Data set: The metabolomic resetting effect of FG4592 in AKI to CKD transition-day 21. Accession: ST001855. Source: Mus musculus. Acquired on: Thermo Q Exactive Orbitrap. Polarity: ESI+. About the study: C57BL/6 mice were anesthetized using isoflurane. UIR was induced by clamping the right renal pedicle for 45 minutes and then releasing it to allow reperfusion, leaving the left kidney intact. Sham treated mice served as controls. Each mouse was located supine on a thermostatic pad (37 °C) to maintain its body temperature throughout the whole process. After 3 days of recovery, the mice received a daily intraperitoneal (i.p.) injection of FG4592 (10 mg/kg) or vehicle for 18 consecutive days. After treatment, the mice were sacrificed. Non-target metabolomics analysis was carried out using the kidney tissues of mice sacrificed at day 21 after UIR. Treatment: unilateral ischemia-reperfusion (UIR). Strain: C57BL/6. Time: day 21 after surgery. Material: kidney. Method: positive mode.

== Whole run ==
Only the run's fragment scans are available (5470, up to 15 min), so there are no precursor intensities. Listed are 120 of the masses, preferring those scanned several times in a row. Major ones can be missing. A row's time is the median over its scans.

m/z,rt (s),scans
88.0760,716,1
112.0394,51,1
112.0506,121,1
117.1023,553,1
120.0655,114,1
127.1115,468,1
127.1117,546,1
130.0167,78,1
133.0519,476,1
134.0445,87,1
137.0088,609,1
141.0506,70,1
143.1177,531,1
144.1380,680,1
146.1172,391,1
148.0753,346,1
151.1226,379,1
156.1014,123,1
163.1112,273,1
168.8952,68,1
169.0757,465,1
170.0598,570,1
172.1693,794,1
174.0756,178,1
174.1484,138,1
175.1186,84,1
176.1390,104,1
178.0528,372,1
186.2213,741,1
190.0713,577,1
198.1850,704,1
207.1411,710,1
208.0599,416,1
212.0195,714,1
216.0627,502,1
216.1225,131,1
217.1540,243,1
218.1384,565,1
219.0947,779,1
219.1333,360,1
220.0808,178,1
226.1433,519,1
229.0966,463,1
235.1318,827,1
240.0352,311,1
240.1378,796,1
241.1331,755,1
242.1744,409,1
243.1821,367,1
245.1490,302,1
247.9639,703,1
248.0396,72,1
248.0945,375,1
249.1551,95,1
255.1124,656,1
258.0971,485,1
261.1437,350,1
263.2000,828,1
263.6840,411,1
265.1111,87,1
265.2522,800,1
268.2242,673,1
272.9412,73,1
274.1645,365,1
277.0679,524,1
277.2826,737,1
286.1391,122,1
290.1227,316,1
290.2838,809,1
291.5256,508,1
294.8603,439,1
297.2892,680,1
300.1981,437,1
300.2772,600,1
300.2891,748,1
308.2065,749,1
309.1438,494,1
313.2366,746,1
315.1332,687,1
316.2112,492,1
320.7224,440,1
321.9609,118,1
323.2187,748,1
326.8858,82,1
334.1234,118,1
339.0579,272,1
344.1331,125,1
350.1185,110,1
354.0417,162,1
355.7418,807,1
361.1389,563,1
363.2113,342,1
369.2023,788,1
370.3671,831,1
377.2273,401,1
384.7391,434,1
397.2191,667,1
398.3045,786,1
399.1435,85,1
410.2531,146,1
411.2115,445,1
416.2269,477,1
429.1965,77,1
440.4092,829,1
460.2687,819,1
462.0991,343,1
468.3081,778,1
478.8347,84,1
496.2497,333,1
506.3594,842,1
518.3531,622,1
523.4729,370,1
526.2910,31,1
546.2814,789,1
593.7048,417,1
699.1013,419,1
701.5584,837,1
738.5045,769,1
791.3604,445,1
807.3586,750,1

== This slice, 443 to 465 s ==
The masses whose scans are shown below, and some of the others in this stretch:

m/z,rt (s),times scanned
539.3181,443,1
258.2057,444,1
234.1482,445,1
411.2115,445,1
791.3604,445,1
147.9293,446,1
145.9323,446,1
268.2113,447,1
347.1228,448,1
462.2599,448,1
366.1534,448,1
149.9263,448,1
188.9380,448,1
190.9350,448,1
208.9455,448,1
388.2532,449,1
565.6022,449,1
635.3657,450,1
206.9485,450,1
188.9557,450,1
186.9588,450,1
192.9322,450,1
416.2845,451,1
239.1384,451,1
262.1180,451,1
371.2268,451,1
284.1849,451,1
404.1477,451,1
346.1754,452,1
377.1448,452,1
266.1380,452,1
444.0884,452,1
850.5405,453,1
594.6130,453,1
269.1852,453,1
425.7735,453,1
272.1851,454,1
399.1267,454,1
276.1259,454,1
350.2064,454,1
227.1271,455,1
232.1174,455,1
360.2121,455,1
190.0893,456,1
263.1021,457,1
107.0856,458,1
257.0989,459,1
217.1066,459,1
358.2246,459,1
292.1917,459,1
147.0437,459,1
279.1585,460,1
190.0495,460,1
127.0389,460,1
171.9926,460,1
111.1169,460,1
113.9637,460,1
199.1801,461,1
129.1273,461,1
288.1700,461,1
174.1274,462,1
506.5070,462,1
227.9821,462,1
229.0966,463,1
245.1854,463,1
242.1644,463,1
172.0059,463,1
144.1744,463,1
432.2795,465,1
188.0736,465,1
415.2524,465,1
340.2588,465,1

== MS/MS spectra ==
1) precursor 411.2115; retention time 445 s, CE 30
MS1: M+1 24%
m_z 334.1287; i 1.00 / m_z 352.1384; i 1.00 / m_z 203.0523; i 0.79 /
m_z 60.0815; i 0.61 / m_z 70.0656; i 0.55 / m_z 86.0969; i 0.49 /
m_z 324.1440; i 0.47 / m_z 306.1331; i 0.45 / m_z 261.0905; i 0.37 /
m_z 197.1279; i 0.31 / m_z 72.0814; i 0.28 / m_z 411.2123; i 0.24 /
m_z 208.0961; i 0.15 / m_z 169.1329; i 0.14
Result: Neutral losses: C3H9N to 352.1384. Fragments with one fitting formula: 86.0969 C5H12N+, 72.0814 C4H10N+, 70.0656 C4H8N+. Often a marker: 86.0969 (leucine or isoleucine immonium), 70.0656 (proline immonium); isomers are possible. No confident formula. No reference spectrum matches.

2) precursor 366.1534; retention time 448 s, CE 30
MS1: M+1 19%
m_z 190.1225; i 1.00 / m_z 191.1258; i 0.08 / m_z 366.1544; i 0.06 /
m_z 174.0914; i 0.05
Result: Ion C18H24NO7+, likely [M+H]+ of C18H23NO7; structure open.
Assigned peaks:
- 366.1544 C18H24NO7+ (precursor)
- 190.1225 C12H16NO+
- 174.0914 C11H12NO+

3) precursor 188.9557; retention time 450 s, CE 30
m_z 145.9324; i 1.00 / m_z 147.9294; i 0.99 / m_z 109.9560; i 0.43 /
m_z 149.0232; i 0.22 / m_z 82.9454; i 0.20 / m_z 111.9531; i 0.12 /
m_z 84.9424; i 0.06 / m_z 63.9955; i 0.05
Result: Reads as inorganic or metal-containing ion. The spectrum may be mixed.

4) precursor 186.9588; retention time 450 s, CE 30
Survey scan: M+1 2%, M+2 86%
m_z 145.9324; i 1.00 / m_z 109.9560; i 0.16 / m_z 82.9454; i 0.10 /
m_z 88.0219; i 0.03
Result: Reads as inorganic or metal-containing ion.

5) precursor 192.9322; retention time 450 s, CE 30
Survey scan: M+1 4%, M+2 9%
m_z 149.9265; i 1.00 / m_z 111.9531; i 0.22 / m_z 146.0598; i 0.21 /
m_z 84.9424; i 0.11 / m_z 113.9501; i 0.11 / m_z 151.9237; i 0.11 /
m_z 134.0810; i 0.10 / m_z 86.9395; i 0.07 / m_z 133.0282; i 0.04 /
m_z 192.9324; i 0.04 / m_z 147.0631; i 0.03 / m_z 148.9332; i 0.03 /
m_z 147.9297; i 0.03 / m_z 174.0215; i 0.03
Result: Neutral losses: HNCO to 149.9265. No confident formula. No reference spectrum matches.

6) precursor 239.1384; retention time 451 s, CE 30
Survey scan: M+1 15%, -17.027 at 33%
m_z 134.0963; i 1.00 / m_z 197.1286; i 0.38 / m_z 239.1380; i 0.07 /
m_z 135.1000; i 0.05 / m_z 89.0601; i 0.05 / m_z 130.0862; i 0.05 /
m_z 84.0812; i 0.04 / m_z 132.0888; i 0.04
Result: Ion C12H19N2O3+, likely [M+H]+ of C12H18N2O3; structure open. Class: Carboxylic acids and derivatives.
Ranked candidates for C12H18N2O3 [M+H]+:
- CC(=O)NC(CCCCn1cccc1)C(=O)O (in silico): 0.13
- CC(=O)c1cccn1CCCCC(N)C(=O)O (in silico): 0.06
- other: 0.81
Assigned peaks:
- 239.1380 C12H19N2O3+ (precursor)
- 197.1286 C10H17N2O2+ (loss of C2H2O)
- 134.0963 C9H12N+
- 130.0862 C6H12NO2+
- 84.0812 C5H10N+

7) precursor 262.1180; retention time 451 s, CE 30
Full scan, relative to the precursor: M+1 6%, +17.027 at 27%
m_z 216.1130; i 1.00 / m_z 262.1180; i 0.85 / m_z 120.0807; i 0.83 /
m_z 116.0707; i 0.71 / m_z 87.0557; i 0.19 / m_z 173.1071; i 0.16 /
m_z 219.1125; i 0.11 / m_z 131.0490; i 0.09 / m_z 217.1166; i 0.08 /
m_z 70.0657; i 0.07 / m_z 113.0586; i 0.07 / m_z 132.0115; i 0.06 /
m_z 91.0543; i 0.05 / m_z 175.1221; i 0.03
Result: Ion C13H16N3O3+, likely [M+H]+ of C13H15N3O3; structure open. Class: Carboxylic acids and derivatives.
Assigned peaks:
- 262.1180 C13H16N3O3+ (precursor)
- 219.1125 C12H15N2O2+ (loss of HNCO)
- 216.1130 C12H14N3O+ (loss of CH2O2)
- 173.1071 C11H13N2+ (loss of C2H3NO3)
- 131.0490 C9H7O+
- 120.0807 C8H10N+
- 116.0707 C5H10NO2+
- 91.0543 C7H7+
- 87.0557 C3H7N2O+
- 70.0657 C4H8N+

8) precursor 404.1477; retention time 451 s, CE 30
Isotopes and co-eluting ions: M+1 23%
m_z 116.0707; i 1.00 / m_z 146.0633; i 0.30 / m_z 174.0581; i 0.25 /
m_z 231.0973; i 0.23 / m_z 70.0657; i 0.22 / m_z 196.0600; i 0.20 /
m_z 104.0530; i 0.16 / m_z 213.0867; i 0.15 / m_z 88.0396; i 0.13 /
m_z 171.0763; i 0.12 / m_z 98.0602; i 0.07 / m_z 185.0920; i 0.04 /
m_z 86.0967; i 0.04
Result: Ion C16H26N3O7S+, likely [M+H]+ of C16H25N3O7S; structure open. Class: Carboxylic acids and derivatives.
Ranked candidates for C16H25N3O7S [M+H]+:
- CSCCC(NC(C)=O)C(=O)NC(CC(=O)O)C(=O)N1CCCC1C(=O)O (in silico): 0.22
- other: 0.78
Assigned peaks:
- 231.0973 C9H15N2O5+
- 213.0867 C9H13N2O4+
- 196.0600 C9H10NO4+
- 185.0920 C8H13N2O3+
- 174.0581 C7H12NO2S+
- 171.0763 C7H11N2O3+
- 146.0633 C6H12NOS+
- 116.0707 C5H10NO2+
- 104.0530 C4H10NS+
- 98.0602 C5H8NO+
- 88.0396 C3H6NO2+
- 86.0967 C5H12N+
- 70.0657 C4H8N+

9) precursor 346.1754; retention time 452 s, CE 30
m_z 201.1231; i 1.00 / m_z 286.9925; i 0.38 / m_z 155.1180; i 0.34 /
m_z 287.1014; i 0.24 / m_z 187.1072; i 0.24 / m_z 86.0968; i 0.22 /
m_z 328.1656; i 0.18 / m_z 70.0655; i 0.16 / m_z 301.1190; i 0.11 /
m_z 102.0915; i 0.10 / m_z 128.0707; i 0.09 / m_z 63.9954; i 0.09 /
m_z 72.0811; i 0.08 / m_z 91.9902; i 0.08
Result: Ion formula probably C18H24N3O4+.
Assigned peaks:
- 328.1656 C18H22N3O3+ (loss of H2O)
- 301.1190 C16H17N2O4+ (loss of C2H7N)
- 201.1231 C9H17N2O3+
- 187.1072 C8H15N2O3+
- 155.1180 C8H15N2O+
- 128.0707 C6H10NO2+
- 102.0915 C5H12NO+
- 86.0968 C5H12N+
- 72.0811 C4H10N+
- 70.0655 C4H8N+

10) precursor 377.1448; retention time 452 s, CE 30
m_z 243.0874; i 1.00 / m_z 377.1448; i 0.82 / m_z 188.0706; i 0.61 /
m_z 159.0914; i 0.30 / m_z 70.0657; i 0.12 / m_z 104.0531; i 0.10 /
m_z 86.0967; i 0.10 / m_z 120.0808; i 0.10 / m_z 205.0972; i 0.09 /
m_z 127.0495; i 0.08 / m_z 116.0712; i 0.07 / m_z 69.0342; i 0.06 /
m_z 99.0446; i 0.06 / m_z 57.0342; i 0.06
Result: [M+H]+ of C17H20N4O6, probably Riboflavin, Cc1cc2nc3c(=O)[nH]c(=O)nc-3n(CC(O)C(O)C(O)CO)c2cc1C. Class: Pteridines and derivatives.
Ranked candidates for C17H20N4O6 [M+H]+:
- Riboflavin, Cc1cc2nc3c(=O)[nH]c(=O)nc-3n(CC(O)C(O)C(O)CO)c2cc1C: 0.87
- Cc1cccc2c1nc1c(=O)n(C)c(=O)nc-1n2CC(O)C(O)C(O)CO: 0.04
- other: 0.09
Assigned peaks:
- 377.1448 C17H21N4O6+ (precursor)
- 205.0972 C11H13N2O2+
- 188.0706 C11H10NO2+
- 159.0914 C10H11N2+
- 127.0495 C5H7N2O2+
- 120.0808 C8H10N+
- 116.0712 C5H10NO2+
- 99.0446 C5H7O2+
- 86.0967 C5H12N+
- 70.0657 C4H8N+
- 69.0342 C4H5O+
- 57.0342 C3H5O+

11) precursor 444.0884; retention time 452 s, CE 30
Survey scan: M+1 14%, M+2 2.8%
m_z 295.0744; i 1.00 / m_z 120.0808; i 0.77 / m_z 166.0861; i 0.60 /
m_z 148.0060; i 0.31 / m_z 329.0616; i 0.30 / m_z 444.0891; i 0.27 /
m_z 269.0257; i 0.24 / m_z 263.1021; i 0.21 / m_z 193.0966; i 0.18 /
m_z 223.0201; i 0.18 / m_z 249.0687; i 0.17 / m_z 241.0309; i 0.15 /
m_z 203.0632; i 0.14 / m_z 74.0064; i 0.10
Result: Formula candidates: C17H22N3O7S2+, score 0.65. Top candidate: [M+H]+ of C17H21N3O7S2. If C17H22N3O7S2+: fragment formulas: 329.0616 C13H17N2O4S2+, 295.0744 C13H15N2O4S+, 269.0257 C7H13N2O5S2+, 263.1021 C13H15N2O4+, 249.0687 C12H13N2O2S+, 241.0309 C6H13N2O4S2+, 203.0632 C11H11N2S+, 193.0966 C10H13N2O2+, 166.0861 C9H12NO2+, 148.0060 C4H6NO3S+, 120.0808 C8H10N+, 74.0064 C2H4NS+. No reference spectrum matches.

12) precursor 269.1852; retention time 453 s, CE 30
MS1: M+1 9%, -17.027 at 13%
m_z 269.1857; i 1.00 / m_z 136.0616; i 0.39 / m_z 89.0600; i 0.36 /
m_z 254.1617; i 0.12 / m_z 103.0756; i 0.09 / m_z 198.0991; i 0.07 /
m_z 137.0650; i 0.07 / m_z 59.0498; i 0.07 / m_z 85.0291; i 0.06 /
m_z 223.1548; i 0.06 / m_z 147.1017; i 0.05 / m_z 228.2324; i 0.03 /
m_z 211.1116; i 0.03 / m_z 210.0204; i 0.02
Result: Fragments with one fitting formula: 147.1017 C7H15O3+, 103.0756 C5H11O2+, 89.0600 C4H9O2+, 85.0291 C4H5O2+, 59.0498 C3H7O+. Often a marker: 89.0600 (polyethylene glycol unit); isomers are possible. No confident formula. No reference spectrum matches.

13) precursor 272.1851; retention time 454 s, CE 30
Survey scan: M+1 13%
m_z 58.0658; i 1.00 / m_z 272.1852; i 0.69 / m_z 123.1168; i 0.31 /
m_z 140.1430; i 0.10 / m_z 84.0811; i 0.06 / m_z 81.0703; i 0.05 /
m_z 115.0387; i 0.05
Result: The ion is C14H26NO4+. Class: Fatty Acyls.
Assigned peaks:
- 272.1852 C14H26NO4+ (precursor)
- 140.1430 C9H18N+
- 123.1168 C9H15+
- 115.0387 C5H7O3+
- 84.0811 C5H10N+
- 81.0703 C6H9+
- 58.0658 C3H8N+

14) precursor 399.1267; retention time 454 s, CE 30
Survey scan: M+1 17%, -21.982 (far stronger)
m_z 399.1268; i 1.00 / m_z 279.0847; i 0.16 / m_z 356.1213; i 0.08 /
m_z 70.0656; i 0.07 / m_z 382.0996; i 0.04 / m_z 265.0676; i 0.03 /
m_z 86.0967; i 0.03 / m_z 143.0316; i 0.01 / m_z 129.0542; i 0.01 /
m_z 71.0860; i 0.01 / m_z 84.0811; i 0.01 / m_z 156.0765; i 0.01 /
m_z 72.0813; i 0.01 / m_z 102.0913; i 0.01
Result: Comes out with scan 10, and the two masses fit one molecule, C17H20N4O6, as [M+H]+ there and [M+Na]+ here. Formula C17H20N4O6, ion [M+Na]+. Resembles Riboflavin (Cc1cc2nc3c(=O)[nH]c(=O)nc-3n(CC(O)C(O)C(O)CO)c2cc1C) but not peak for peak; possibly an isomer. (Organoheterocyclic compounds > Pteridines and derivatives).
Assigned peaks:
- 399.1268 C17H20N4NaO6+ (precursor)
- 356.1213 C16H19N3NaO5+ (loss of HNCO)
- 265.0676 C11H14NaO6+
- 143.0316 C4H8NaO4+

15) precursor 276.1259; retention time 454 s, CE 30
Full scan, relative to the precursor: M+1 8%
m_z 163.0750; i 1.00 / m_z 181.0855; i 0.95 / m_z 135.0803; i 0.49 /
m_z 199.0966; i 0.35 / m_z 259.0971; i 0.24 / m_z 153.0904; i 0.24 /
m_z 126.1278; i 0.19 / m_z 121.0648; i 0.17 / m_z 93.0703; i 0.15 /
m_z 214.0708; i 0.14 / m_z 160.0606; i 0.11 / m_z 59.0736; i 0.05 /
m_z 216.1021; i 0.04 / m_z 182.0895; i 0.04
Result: Ion C12H22NO4S+, likely [M+NH4]+ of C12H18O4S; structure open.
Assigned peaks:
- 199.0966 C10H15O4+ (loss of C2H7NS)
- 181.0855 C10H13O3+
- 163.0750 C10H11O2+
- 160.0606 C6H10NO4+
- 153.0904 C9H13O2+
- 135.0803 C9H11O+
- 121.0648 C8H9O+
- 93.0703 C7H9+

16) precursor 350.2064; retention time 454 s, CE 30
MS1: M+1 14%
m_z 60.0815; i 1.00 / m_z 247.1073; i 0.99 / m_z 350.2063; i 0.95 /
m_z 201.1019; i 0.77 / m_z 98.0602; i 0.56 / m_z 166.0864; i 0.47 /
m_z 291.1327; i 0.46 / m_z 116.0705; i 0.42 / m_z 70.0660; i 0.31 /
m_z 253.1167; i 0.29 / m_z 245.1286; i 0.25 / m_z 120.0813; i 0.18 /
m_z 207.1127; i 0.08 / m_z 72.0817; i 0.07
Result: Ion C18H28N3O4+; neutral C18H27N3O4, RDBE 7; structure open.
Assigned peaks:
- 350.2063 C18H28N3O4+ (precursor)
- 247.1073 C13H15N2O3+
- 245.1286 C14H17N2O2+
- 207.1127 C11H15N2O2+
- 201.1019 C12H13N2O+
- 166.0864 C9H12NO2+
- 120.0813 C8H10N+
- 116.0705 C5H10NO2+
- 98.0602 C5H8NO+
- 72.0817 C4H10N+
- 70.0660 C4H8N+
- 60.0815 C3H10N+

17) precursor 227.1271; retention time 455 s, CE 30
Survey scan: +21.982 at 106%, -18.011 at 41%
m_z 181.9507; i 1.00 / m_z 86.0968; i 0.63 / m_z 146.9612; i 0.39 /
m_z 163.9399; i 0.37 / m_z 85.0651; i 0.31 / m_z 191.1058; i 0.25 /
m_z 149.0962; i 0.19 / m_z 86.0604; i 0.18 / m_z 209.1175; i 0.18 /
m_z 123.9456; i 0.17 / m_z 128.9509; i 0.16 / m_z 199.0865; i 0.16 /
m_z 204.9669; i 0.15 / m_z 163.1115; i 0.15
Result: Neutral losses: H2O to 209.1175, 2 H2O to 191.1058, CH2O2 + H2O to 163.1115. Fragments with one fitting formula: 149.0962 C10H13O+, 86.0968 C5H12N+, 85.0651 C5H9O+. Often a marker: 86.0968 (leucine or isoleucine immonium); isomers are possible. No confident formula. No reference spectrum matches.

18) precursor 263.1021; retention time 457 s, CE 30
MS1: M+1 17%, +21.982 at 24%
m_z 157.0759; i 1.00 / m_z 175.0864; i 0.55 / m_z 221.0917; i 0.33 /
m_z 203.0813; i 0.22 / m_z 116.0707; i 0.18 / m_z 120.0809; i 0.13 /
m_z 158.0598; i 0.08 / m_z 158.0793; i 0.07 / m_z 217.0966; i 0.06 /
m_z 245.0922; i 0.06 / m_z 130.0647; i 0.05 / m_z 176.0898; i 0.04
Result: Ion C13H15N2O4+, likely [M+H]+ of C13H14N2O4; structure open. Class: Indoles and derivatives.
Ranked candidates for C13H14N2O4 [M+H]+:
- CC(=O)N1C(C(=O)O)CC2(O)c3ccccc3NC12: 0.40
- 2-acetamido-3-(2-oxo-1,3-dihydroindol-3-yl)propanoic acid, CC(=O)NC(CC1C(=O)Nc2ccccc21)C(=O)O: 0.16
- other: 0.44
Assigned peaks:
- 245.0922 C13H13N2O3+ (loss of H2O)
- 221.0917 C11H13N2O3+ (loss of C2H2O)
- 217.0966 C12H13N2O2+ (loss of CH2O2)
- 203.0813 C11H11N2O2+ (loss of C2H4O2)
- 175.0864 C10H11N2O+ (loss of C3H4O3)
- 158.0598 C10H8NO+
- 157.0759 C10H9N2+
- 130.0647 C9H8N+
- 120.0809 C8H10N+
- 116.0707 C5H10NO2+

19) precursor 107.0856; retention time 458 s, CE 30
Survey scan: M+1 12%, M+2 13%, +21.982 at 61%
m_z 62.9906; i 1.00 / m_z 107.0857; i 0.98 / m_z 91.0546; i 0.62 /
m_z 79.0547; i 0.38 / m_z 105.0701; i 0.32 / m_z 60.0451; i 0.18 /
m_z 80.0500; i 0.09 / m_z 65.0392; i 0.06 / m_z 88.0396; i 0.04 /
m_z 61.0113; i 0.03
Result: The ion is C8H11+.

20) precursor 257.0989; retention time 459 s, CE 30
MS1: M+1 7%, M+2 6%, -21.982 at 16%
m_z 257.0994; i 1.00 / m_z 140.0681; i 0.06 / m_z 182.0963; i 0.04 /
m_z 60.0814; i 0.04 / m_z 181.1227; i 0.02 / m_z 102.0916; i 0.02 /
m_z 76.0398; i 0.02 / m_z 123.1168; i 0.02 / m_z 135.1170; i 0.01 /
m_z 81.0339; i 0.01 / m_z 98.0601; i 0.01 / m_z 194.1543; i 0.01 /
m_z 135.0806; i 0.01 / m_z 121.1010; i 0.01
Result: Fragments with one fitting formula: 81.0339 C5H5O+, 76.0398 C2H6NO2+. No confident formula. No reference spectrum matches.

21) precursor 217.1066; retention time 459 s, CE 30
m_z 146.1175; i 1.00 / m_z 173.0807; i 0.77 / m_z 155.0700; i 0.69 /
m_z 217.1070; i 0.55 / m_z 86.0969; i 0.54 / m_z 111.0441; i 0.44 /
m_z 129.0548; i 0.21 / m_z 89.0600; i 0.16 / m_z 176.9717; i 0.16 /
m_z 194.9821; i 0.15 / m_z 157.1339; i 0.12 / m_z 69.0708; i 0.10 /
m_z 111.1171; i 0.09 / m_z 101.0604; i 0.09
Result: Fragments with one fitting formula: 129.0548 C6H9O3+, 111.1171 C8H15+, 111.0441 C6H7O2+, 101.0604 C5H9O2+, 89.0600 C4H9O2+, 86.0969 C5H12N+. Often a marker: 89.0600 (polyethylene glycol unit), 86.0969 (leucine or isoleucine immonium); isomers are possible. No confident formula. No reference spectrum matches. The spectrum may be mixed.

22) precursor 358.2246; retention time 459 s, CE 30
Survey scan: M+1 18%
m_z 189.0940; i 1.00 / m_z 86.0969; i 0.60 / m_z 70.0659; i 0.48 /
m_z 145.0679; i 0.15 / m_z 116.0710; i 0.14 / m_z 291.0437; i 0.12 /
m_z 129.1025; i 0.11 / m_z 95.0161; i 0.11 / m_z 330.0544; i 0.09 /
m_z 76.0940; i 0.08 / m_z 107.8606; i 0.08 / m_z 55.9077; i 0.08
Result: Fragments with one fitting formula: 129.1025 C6H13N2O+, 116.0710 C5H10NO2+, 86.0969 C5H12N+. Often a marker: 86.0969 (leucine or isoleucine immonium); isomers are possible. No confident formula. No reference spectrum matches.

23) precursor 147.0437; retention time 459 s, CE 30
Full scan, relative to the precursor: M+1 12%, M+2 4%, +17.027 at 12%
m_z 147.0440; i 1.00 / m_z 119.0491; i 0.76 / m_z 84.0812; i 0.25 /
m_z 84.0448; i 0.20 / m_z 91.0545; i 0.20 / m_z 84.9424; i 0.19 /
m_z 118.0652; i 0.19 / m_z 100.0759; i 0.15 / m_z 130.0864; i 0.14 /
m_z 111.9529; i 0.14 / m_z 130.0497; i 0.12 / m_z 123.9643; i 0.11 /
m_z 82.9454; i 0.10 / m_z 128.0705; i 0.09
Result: Neutral losses: CO to 119.0491. Fragments with one fitting formula: 100.0759 C5H10NO+, 91.0545 C7H7+, 84.0812 C5H10N+, 84.0448 C4H6NO+. Often a marker: 91.0545 (benzyl or tropylium), 84.0812 (lysine or pipecolate immonium), 84.0448 (glutamate or glutamine fragment); isomers are possible. No confident formula. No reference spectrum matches.

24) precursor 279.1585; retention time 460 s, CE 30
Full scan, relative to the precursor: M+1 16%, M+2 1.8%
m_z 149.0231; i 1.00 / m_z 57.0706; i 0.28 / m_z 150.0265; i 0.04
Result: [M+H]+ of C16H22O4; a weak lead is Dibutyl phthalate, CCCCOC(=O)c1ccccc1C(=O)OCCCC or something close to it. Class: Benzene and substituted derivatives.
Assigned peaks:
- 149.0231 C8H5O3+
- 57.0706 C4H9+

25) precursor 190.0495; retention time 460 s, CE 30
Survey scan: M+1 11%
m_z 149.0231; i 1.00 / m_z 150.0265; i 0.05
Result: Ion formula probably C10H8NO3+.
Assigned peaks:
- 149.0231 C8H5O3+ (loss of C2H3N)

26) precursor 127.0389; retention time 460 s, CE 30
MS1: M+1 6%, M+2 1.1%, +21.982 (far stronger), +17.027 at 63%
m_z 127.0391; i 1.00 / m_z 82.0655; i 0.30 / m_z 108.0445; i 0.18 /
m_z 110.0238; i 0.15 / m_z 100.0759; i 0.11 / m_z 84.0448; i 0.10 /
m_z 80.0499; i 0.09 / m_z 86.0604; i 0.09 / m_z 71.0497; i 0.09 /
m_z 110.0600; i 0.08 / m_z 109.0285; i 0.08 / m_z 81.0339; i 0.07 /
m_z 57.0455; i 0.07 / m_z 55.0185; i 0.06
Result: Neutral losses: H2O to 109.0285, CH2O2 to 81.0339. Fragments with one fitting formula: 109.0285 C6H5O2+, 81.0339 C5H5O+, 71.0497 C4H7O+, 55.0185 C3H3O+. No confident formula. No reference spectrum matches.

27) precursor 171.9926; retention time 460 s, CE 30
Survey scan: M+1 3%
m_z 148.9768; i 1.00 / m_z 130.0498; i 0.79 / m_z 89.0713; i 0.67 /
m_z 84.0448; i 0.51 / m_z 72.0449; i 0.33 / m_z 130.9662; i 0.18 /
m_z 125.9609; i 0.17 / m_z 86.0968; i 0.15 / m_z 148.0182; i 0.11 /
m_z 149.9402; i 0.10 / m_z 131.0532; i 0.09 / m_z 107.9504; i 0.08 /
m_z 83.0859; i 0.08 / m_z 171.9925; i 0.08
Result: No confident formula. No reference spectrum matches.

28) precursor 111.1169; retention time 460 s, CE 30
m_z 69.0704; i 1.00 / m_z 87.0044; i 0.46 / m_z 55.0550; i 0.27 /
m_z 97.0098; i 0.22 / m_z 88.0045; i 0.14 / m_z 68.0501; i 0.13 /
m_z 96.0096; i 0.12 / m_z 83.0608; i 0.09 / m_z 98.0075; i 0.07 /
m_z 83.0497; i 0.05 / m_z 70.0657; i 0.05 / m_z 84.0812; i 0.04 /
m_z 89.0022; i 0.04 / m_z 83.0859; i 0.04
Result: Ion formula probably C8H15+. The spectrum may be mixed.
Assigned peaks:
- 83.0859 C6H11+ (loss of C2H4)
- 69.0704 C5H9+ (loss of C3H6)
- 55.0550 C4H7+ (loss of C4H8)

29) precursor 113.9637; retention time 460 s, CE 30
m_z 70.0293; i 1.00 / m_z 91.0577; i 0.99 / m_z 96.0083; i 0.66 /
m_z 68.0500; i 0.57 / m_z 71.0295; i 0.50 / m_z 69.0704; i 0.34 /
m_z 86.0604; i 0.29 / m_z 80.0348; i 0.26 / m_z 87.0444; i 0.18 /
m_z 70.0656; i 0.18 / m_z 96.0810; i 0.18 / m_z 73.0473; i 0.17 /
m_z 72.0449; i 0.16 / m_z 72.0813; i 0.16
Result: No confident formula. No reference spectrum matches. The spectrum may be mixed.

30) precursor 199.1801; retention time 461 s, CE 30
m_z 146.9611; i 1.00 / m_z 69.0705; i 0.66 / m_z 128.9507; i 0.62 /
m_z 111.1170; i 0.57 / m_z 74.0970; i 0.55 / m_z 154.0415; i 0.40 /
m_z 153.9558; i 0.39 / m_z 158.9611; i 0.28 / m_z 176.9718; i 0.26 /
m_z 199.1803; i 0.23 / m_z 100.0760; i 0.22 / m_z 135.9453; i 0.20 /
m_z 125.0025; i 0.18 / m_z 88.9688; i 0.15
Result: Ion C11H23N2O+, likely [M+H]+ of C11H22N2O; structure open. Much of the strong signal is not assigned to this ion. The spectrum may be mixed.

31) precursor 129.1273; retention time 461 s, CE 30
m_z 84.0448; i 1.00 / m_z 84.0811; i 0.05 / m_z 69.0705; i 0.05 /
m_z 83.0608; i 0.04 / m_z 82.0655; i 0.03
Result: Ion formula probably C8H17O+. This ion alone may not settle the call. Much of the strong signal is not assigned to this ion. The spectrum may be mixed.

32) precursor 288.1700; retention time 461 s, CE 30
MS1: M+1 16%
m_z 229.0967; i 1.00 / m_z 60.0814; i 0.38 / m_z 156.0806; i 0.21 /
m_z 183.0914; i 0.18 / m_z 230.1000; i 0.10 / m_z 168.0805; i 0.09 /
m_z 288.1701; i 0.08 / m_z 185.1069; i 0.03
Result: Ion C16H22N3O2+, likely [M]+ of C16H22N3O2; structure open.
Ranked candidates for C16H22N3O2 [M]+:
- C[N+](C)(C)CC1NC(C(=O)O)Cc2c1[nH]c1ccccc21 (in silico): 0.20
- other: 0.80
Assigned peaks:
- 288.1701 C16H22N3O2+ (precursor)
- 229.0967 C13H13N2O2+ (loss of C3H9N)
- 183.0914 C12H11N2+
- 168.0805 C12H10N+
- 156.0806 C11H10N+
- 60.0814 C3H10N+

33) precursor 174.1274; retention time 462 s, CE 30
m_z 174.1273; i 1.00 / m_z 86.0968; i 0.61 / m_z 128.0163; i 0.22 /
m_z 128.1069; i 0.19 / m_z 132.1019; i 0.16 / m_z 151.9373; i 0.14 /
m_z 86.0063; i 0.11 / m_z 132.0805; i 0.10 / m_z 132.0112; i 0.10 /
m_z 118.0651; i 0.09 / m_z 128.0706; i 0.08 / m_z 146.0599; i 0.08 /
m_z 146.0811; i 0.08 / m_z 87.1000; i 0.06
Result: Ion formula probably C12H16N+. The spectrum may be mixed.

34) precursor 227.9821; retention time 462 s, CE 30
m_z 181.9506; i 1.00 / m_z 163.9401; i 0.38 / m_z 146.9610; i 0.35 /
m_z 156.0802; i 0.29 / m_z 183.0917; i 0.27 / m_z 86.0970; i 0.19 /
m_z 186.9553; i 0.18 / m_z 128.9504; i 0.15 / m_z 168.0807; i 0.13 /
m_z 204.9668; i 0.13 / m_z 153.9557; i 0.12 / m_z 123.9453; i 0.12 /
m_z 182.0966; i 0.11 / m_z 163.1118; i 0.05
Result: Reads as inorganic or metal-containing ion. The spectrum may be mixed.

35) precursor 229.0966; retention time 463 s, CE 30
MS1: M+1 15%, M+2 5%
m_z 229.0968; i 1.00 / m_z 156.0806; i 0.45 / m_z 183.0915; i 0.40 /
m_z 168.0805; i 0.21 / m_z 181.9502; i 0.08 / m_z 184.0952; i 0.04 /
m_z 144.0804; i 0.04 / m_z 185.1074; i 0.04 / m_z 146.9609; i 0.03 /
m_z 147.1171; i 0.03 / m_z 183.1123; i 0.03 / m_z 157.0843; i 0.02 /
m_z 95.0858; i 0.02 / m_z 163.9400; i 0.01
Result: The ion is C13H13N2O2+.
Assigned peaks:
- 229.0968 C13H13N2O2+ (precursor)
- 185.1074 C12H13N2+ (loss of CO2)
- 183.0915 C12H11N2+ (loss of CH2O2)
- 168.0805 C12H10N+ (loss of CH3NO2)
- 156.0806 C11H10N+ (loss of C2H3NO2)
- 144.0804 C10H10N+ (loss of C3H3NO2)

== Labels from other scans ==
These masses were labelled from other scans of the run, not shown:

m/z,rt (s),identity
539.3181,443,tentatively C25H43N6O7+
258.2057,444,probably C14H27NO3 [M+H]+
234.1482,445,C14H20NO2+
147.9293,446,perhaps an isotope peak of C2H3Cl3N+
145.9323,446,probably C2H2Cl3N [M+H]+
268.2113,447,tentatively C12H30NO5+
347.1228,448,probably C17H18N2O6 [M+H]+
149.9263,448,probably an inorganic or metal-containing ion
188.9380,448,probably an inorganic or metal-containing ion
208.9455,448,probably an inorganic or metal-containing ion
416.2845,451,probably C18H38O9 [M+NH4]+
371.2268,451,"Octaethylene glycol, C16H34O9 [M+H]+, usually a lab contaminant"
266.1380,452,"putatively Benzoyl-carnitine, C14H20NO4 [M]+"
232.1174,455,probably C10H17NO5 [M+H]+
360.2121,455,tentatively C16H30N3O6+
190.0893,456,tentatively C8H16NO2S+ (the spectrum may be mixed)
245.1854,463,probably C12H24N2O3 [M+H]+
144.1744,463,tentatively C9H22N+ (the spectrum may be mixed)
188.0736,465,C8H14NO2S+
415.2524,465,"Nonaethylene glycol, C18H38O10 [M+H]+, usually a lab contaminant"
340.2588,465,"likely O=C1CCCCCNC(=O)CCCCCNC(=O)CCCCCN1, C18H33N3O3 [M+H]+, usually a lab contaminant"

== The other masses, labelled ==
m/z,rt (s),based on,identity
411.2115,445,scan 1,unknown
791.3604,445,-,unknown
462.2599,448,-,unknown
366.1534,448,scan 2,probably C18H23NO7 [M+H]+
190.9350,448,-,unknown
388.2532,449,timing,"probably [M+NH4]+ of the molecule that gives 371.2268 (Octaethylene glycol), usually a lab contaminant"
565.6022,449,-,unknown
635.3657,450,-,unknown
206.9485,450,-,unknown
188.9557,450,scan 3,probably an inorganic or metal-containing ion
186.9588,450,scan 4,probably an inorganic or metal-containing ion
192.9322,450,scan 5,unknown
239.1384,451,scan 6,probably C12H18N2O3 [M+H]+
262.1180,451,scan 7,probably C13H15N3O3 [M+H]+
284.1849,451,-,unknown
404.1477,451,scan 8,probably C16H25N3O7S [M+H]+
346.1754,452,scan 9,tentatively C18H24N3O4+
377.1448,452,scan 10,"likely Riboflavin, C17H20N4O6 [M+H]+"
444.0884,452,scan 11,unknown
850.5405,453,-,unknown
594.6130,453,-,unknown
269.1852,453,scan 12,unknown
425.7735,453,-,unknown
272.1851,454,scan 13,C14H26NO4+
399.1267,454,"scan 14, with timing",probably [M+Na]+ of the molecule that gives 377.1448 (likely Riboflavin)
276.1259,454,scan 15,probably C12H18O4S [M+NH4]+
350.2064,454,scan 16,C18H28N3O4+
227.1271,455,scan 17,unknown
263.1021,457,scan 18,probably C13H14N2O4 [M+H]+
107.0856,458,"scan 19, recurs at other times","probably C8H11+ (perhaps background, or a peak's tail)"
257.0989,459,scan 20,unknown
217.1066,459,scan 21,unknown
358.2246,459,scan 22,unknown
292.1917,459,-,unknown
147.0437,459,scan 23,unknown
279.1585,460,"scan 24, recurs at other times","tentatively Dibutyl phthalate or an isomer, C16H22O4 [M+H]+, usually a lab contaminant (perhaps background, or a peak's tail)"
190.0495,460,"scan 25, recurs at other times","tentatively C10H8NO3+ (perhaps background, or a peak's tail)"
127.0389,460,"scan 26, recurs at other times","unknown (perhaps background, or a peak's tail)"
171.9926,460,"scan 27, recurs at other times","unknown (perhaps background, or a peak's tail)"
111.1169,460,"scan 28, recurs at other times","tentatively C8H15+ (the spectrum may be mixed) (perhaps background, or a peak's tail)"
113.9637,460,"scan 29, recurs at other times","unknown (perhaps background, or a peak's tail)"
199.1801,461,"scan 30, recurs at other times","probably C11H22N2O [M+H]+ (the spectrum may be mixed) (perhaps background, or a peak's tail)"
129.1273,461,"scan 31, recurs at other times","tentatively C8H17O+ (the spectrum may be mixed) (perhaps background, or a peak's tail)"
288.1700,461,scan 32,probably C16H22N3O2 [M]+
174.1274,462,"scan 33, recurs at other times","tentatively C12H16N+ (the spectrum may be mixed) (perhaps background, or a peak's tail)"
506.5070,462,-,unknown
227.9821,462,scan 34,probably an inorganic or metal-containing ion
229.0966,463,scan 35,C13H13N2O2+
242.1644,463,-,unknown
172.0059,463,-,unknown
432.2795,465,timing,"probably [M+NH4]+ of the molecule that gives 415.2524 (Nonaethylene glycol), usually a lab contaminant"

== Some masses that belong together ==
- At 451 s, 2 masses probably come from one molecule, Octaethylene glycol (C16H34O9), usually a lab contaminant: 371.2268 [M+H]+ and 388.2532 [M+NH4]+.
- At 452 s, 2 masses probably come from one molecule, likely Riboflavin (C17H20N4O6): 377.1448 [M+H]+ and 399.1267 [M+Na]+.
- At 465 s, 2 masses probably come from one molecule, Nonaethylene glycol (C18H38O10), usually a lab contaminant: 415.2524 [M+H]+ and 432.2795 [M+NH4]+.